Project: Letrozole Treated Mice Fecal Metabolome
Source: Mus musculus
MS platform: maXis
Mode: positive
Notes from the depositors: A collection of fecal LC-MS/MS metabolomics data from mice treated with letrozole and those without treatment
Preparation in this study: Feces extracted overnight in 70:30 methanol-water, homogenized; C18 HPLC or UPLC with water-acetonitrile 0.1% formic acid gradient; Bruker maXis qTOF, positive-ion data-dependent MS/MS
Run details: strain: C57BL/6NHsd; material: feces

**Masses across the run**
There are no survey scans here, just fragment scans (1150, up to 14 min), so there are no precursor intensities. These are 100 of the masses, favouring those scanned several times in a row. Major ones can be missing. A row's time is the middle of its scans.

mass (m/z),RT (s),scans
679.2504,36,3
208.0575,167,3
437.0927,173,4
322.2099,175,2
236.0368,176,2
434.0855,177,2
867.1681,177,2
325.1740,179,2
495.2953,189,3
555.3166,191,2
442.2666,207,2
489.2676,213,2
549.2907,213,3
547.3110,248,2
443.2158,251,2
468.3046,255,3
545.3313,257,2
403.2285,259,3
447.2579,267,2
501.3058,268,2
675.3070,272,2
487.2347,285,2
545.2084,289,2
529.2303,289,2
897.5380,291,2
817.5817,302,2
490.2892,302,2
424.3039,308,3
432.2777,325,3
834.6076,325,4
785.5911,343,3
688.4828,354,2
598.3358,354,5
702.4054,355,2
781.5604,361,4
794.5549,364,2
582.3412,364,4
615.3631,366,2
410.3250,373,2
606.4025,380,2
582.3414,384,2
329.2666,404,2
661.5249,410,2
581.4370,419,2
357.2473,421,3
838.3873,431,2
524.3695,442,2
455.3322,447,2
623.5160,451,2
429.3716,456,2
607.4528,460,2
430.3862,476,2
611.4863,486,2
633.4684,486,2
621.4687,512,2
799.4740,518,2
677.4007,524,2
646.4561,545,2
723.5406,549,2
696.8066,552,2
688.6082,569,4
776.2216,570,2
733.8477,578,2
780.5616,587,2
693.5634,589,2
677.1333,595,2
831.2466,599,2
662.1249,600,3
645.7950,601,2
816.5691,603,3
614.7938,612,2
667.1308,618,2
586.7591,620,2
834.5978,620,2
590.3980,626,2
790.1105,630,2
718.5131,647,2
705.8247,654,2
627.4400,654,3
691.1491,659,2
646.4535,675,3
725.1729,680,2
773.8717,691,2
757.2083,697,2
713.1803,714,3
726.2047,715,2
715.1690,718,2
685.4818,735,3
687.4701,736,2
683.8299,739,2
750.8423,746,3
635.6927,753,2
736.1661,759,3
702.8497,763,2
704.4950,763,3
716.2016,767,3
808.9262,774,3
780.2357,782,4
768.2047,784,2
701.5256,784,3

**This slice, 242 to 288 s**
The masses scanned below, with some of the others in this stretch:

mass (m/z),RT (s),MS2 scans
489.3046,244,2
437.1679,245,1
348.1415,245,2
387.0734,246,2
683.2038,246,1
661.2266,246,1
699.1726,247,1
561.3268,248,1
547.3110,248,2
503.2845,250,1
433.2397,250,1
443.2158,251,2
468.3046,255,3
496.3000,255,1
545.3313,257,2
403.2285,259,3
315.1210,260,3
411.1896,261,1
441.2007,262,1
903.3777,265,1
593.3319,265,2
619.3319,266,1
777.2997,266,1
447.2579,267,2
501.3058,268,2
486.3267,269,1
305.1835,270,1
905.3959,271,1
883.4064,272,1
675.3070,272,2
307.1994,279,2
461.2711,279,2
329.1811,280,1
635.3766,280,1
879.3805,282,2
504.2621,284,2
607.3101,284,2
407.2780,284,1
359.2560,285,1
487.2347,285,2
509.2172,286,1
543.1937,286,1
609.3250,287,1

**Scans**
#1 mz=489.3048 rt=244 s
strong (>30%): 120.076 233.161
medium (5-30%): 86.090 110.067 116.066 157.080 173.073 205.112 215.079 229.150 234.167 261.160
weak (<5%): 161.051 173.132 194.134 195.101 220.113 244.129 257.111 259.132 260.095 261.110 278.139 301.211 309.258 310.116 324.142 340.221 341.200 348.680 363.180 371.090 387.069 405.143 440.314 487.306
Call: C26H41N4O5+; most likely C26H40N4O5 as [M+H]+. No structure assigned.
Structure candidates for C26H40N4O5 [M+H]+, most likely first:
  0.04 CCC(C)C(NC(=O)C(N)Cc1ccccc1)C(=O)NC(CC(C)C)C(=O)N1CCCC1C(=O)O (in silico)
  0.03 CCC(C)C(NC(=O)C(CC(C)C)NC(=O)C(N)Cc1ccccc1)C(=O)N1CCCC1C(=O)O (in silico)
  0.03 CC(C)CC(NC(=O)C(N)Cc1ccccc1)C(=O)NC(CC(C)C)C(=O)N1CCCC1C(=O)O (in silico)
  0.90 other
Peak formulas, by exact mass:
  261.160 C20H21+
  257.111 C11H17N2O5+
  233.161 C14H21N2O+
  215.079 C12H11N2O2+
  120.076 C3H10N3O2+

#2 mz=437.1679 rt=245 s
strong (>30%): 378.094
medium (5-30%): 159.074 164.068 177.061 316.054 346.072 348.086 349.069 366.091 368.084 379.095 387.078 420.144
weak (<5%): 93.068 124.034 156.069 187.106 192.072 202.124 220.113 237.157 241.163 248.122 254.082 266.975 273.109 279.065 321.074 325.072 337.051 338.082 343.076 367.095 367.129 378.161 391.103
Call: Tentative formulas, best first: C16H29N4O8S+, score 0.15.

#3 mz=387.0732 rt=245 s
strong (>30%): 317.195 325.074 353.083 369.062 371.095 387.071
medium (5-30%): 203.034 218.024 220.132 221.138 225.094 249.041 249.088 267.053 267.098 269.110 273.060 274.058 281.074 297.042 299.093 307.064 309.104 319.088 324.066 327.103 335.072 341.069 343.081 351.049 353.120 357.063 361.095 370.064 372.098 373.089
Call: Losses from the precursor: H2S to 353.083, 2 H2O to 351.049, CO2 to 343.081.

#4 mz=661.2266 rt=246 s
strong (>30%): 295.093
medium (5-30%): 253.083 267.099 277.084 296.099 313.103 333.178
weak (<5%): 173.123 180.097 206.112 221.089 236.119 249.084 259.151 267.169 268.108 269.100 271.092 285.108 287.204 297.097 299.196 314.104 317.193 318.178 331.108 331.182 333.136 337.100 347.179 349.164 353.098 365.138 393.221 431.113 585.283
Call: Best ion formula, uncertain: C36H37O12+.
Peak formulas, by exact mass:
  313.103 C18H17O5+
  295.093 C18H15O4+
  277.084 C18H13O3+
  267.099 C17H15O3+
  253.083 C16H13O3+

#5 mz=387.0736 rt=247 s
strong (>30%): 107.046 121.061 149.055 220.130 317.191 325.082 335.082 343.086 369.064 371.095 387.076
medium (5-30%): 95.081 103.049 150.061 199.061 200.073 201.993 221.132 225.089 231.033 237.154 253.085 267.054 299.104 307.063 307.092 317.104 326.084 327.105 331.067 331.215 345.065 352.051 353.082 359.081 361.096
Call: Losses from the precursor: H2S to 353.082. Small ions: 103.049 C3H7N2O2+.

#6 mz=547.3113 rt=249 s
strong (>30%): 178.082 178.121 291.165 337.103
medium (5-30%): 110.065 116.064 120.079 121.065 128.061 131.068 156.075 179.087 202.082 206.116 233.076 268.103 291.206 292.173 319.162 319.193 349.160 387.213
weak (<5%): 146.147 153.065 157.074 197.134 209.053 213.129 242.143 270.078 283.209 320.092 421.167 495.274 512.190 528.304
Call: C28H43N4O7+; most likely C28H42N4O7 as [M+H]+. No structure assigned. A better scan would help confirm this.
Peak formulas, by exact mass:
  495.274 C24H39N4O7+ loss of C4H4
  421.167 C19H25N4O7+
  387.213 C23H31O5+
  349.160 C19H25O6+
  319.193 C13H27N4O5+
  319.162 C17H23N2O4+
  292.173 C13H26NO6+
  283.209 C14H27N4O2+
  209.053 C9H9N2O4+
  206.116 C12H16NO2+
  178.121 C11H16NO+
  157.074 C10H9N2+
  156.075 C6H10N3O2+
  120.079 C8H10N+

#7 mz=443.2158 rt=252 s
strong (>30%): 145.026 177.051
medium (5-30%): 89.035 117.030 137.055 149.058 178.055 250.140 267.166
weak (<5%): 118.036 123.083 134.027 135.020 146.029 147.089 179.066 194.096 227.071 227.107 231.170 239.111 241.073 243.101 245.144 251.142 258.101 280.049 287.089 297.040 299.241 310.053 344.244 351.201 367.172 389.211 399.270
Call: Composition C24H31N2O6+; not identified further.

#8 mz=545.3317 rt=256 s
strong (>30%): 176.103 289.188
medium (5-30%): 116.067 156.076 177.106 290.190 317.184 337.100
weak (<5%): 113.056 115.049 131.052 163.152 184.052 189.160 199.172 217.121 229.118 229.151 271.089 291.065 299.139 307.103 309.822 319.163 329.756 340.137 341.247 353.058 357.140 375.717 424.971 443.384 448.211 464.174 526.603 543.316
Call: C29H45N4O6+; most likely C29H44N4O6 as [M+H]+. No structure assigned. A better scan would help confirm this.
Peak formulas, by exact mass:
  319.163 C17H23N2O4+
  317.184 C18H25N2O3+
  289.188 C17H25N2O2+
  229.151 C11H21N2O3+
  156.076 C6H10N3O2+

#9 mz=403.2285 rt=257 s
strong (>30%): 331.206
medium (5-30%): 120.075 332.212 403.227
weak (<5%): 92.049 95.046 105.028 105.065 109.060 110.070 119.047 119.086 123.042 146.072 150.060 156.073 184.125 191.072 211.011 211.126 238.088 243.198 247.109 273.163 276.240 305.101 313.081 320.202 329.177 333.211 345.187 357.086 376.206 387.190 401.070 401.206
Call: C18H36NaO8+; most likely C18H36O8 as [M+Na]+. No structure assigned. A better scan would help confirm this.
Structure candidates for C18H36O8 [M+Na]+, most likely first:
  0.23 CC(O)COC(C)COC(C)COC(C)COC(C)COCCC(=O)O
  0.09 CCC(C)COCCOCCOCCOCCOCCOCCC(=O)O
  0.68 other

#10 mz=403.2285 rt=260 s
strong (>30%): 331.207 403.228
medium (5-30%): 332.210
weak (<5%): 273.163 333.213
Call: C18H36NaO8+; most likely C18H36O8 as [M+Na]+. No structure assigned.

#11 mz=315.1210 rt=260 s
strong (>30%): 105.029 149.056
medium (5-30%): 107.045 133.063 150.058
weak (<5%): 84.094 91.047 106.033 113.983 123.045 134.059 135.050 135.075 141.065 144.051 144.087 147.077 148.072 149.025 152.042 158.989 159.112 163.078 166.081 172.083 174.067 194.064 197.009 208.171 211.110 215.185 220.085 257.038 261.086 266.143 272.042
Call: Composition C18H19O5+; not identified further. Much of the strong signal is not assigned to this ion.

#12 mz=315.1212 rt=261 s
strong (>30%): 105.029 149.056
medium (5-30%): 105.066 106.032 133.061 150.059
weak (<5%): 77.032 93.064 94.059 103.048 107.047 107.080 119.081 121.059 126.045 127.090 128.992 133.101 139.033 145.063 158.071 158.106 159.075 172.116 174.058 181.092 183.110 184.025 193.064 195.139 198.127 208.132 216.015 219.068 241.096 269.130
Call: Composition C18H19O5+; not identified further. Much of the strong signal is not assigned to this ion.

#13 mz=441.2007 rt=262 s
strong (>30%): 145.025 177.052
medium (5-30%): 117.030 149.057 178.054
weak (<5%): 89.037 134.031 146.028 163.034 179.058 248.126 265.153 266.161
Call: Diferuloyl putrescine, COc1cc(C=CC(=O)NCCCCNC(=O)C=Cc2ccc(O)c(OC)c2)ccc1O; C24H28N2O6, [M+H]+. No standard was run.
Structure candidates for C24H28N2O6 [M+H]+, most likely first:
  0.93 Diferuloyl putrescine, COc1cc(C=CC(=O)NCCCCNC(=O)C=Cc2ccc(O)c(OC)c2)ccc1O
  0.07 other
Peak formulas, by exact mass:
  177.052 C10H9O3+ feruloyl acylium

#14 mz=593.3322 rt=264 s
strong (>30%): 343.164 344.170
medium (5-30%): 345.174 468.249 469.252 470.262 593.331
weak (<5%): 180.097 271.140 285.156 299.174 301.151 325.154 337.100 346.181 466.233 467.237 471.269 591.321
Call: C33H45N4O6+; most likely C33H44N4O6 as [M+H]+. No structure assigned.
Structure candidates for C33H44N4O6 [M+H]+, most likely first:
  0.12 CCC1=C(C)C(=O)NC1CC1=NC(=Cc2[nH]c(CC3NC(=O)C(CC)C3C)c(C)c2CCC(=O)O)C(CCC(=O)O)=C1C (in silico)
  0.04 CCC=C(C)C(Cc1[nH]c(C=C2N=C(CC3NC(=O)C(C)=C3CC)C(C)=C2CCC(=O)O)c(CCC(=O)O)c1C)NC=O
  0.84 other
Peak formulas, by exact mass:
  593.331 precursor
  469.252 C28H37O6+
  468.249 C31H34NO3+
  344.170 C22H22N3O+

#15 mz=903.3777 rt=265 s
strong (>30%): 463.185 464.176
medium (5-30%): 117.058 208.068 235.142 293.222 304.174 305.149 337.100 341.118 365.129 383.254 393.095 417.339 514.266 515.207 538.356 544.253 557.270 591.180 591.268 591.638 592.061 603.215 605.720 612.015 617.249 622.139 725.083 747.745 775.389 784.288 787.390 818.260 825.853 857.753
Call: Elutes with scan 13, and the two masses fit one molecule, C24H28N2O6, as [M+H]+ there and [2M+Na]+ here. Without that clue: Best ion formula, uncertain: C50H48N12NaO4+.

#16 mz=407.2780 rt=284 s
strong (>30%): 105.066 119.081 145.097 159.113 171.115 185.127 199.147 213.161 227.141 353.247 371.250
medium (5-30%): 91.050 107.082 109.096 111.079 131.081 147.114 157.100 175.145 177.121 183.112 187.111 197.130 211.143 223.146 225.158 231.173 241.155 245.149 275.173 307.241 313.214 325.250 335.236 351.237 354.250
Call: Composition C24H39O5+; not identified further. Much of the strong signal is not assigned to this ion.

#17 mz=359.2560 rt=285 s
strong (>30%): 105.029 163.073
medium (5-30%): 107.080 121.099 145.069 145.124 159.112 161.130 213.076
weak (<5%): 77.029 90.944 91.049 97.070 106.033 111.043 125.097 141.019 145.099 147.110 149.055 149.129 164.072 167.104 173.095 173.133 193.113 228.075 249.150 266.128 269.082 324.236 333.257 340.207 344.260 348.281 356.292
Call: Best ion formula, uncertain: C23H35O3+. Much of the strong signal is not assigned to this ion.

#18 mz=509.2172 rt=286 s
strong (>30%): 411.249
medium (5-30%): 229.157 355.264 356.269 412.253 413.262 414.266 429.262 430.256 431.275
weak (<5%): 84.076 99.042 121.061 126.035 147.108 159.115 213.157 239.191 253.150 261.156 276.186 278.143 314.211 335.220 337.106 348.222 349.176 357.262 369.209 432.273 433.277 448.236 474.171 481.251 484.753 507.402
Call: Best ion formula, uncertain: C24H38NaO8S+.
Structure candidates for C24H38O8S [M+Na]+, most likely first:
  0.35 CC(CCC(=O)O)C1CCC2C3C(OS(=O)(=O)O)CC4CC(=O)CCC4(C)C3CC(O)C12C
  0.65 other
Peak formulas, by exact mass:
  413.262 C24H38NaO4+ loss of O4S
  411.249 C24H36NaO4+ loss of H2O4S
  229.157 C16H21O+
  121.061 C6H10NaO+

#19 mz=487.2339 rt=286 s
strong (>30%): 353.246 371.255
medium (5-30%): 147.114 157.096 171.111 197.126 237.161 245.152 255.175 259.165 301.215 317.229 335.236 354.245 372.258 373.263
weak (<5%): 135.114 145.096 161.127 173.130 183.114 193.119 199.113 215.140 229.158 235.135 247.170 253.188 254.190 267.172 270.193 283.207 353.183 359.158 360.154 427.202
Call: Best ion formula, uncertain: C24H39O8S+.
Structure candidates for C24H38O8S [M+H]+, most likely first:
  0.34 CC(CCC(=O)O)C1CCC2C3C(OS(=O)(=O)O)CC4CC(=O)CCC4(C)C3CC(O)C12C
  0.03 CC(CCC(=O)O)C1CCC2C3C(O)C=C4CC(OS(=O)(=O)O)CCC4(C)C3CC(O)C12C (in silico)
  0.63 other
Peak formulas, by exact mass:
  371.255 C21H39O3S+
  353.246 C21H37O2S+
  335.236 C21H35OS+
  317.229 C17H33O5+
  301.215 C17H33O2S+
  283.207 C17H31OS+
  259.165 C17H23O2+
  255.175 C15H27OS+
  247.170 C13H27O2S+
  245.152 C16H21O2+
  237.161 C18H21+
  199.113 C11H19OS+
  193.119 C12H17O2+
  173.130 C13H17+
  147.114 C11H15+

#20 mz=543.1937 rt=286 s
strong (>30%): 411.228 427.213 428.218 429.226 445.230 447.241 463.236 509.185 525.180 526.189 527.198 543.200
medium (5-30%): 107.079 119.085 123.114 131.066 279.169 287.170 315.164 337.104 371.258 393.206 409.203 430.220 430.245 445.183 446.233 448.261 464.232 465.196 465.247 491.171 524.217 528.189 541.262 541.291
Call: Losses from the precursor: H2O to 525.180, SO3 to 463.236.

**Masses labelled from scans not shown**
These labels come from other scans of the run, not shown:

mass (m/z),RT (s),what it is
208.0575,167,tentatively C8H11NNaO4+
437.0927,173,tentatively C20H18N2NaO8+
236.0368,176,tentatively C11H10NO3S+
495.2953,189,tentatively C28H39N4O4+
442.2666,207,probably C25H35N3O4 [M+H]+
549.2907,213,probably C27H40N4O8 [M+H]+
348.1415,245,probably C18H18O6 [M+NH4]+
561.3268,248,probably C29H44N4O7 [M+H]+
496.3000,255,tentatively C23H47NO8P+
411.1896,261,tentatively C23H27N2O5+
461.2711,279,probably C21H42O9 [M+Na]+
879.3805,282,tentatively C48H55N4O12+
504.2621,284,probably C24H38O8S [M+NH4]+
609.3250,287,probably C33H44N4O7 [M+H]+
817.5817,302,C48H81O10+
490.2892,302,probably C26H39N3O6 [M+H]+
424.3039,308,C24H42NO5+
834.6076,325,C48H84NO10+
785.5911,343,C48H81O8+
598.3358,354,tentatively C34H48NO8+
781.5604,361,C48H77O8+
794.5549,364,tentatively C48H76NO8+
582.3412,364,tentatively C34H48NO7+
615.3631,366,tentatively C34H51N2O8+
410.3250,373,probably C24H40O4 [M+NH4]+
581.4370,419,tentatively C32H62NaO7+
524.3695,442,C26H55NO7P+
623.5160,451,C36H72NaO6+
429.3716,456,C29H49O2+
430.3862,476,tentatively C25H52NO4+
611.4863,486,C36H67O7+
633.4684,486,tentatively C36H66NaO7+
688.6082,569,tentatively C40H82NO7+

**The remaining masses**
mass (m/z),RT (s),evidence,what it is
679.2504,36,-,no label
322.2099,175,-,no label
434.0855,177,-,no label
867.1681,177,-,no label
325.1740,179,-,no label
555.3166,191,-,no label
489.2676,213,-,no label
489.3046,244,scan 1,probably C26H40N4O5 [M+H]+
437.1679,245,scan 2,no label
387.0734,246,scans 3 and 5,no label
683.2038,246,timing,probably [2M+Na]+ of the molecule that gives 348.1415 (C18H18O6)
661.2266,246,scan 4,tentatively C36H37O12+
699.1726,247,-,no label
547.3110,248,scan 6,probably C28H42N4O7 [M+H]+
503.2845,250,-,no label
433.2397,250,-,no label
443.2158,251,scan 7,probably C24H31N2O6+
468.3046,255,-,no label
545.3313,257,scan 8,probably C29H44N4O6 [M+H]+
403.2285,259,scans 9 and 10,probably C18H36O8 [M+Na]+
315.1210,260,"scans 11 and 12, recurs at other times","probably C18H19O5+ (the spectrum may be mixed) (perhaps background, or a peak's tail)"
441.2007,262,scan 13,"Diferuloyl putrescine, C24H28N2O6 [M+H]+"
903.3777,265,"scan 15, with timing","tentatively C50H48N12NaO4+, though it may just be [2M+Na]+ of the molecule that gives 441.2007 (Diferuloyl putrescine)"
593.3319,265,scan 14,probably C33H44N4O6 [M+H]+
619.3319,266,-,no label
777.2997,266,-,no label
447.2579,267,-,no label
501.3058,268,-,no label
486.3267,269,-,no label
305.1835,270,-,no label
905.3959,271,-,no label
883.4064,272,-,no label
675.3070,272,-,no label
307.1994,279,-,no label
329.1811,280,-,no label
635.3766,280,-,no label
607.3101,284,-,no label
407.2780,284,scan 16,probably C24H39O5+ (the spectrum may be mixed)
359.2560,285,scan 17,tentatively C23H35O3+ (the spectrum may be mixed)
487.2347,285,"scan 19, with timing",probably [M+H]+ of the molecule that gives 504.2621 (C24H38O8S)
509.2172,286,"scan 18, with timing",probably [M+Na]+ of the molecule that gives 504.2621 (C24H38O8S)
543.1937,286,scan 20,no label
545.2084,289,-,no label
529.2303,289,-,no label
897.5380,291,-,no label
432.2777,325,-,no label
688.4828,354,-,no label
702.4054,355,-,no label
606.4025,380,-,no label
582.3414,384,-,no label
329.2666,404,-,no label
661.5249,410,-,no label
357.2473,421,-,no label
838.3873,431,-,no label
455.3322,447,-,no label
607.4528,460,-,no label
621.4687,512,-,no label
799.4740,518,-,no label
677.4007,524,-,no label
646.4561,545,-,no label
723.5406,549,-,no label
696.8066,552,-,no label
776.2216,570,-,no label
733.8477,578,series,"probably a PEG-type polymer or detergent, in a series 44.026 Da apart in neutral mass"
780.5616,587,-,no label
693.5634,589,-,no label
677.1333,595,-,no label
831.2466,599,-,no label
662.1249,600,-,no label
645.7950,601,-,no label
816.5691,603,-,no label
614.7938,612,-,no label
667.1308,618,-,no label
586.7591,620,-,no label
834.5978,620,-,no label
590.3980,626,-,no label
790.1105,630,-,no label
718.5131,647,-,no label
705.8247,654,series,"probably a PEG-type polymer or detergent, in a series 44.026 Da apart in neutral mass"
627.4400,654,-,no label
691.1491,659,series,"probably a PEG-type polymer or detergent, in a series 44.026 Da apart in neutral mass"
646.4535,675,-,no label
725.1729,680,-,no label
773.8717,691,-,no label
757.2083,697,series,"probably a PEG-type polymer or detergent, in a series 44.026 Da apart in neutral mass"
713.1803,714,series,"probably a PEG-type polymer or detergent, in a series 44.026 Da apart in neutral mass"
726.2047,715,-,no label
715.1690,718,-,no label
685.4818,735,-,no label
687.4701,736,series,"probably a PEG-type polymer or detergent, in a series 44.026 Da apart in neutral mass"
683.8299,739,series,"probably a PEG-type polymer or detergent, in a series 44.026 Da apart in neutral mass"
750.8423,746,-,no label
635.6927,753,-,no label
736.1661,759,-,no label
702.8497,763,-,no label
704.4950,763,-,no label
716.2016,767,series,"probably a PEG-type polymer or detergent, in a series 44.026 Da apart in neutral mass"
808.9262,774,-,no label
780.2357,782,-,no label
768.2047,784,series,"probably a PEG-type polymer or detergent, in a series 44.026 Da apart in neutral mass"
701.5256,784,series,"probably a PEG-type polymer or detergent, in a series 44.026 Da apart in neutral mass"

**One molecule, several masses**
- At 245 s, 2 masses probably come from one molecule, C18H18O6: 348.1415 [M+NH4]+ and 683.2038 [2M+Na]+.
- At 284 s, 3 masses probably come from one molecule, C24H38O8S: 504.2621 [M+NH4]+, 487.2347 [M+H]+ and 509.2172 [M+Na]+.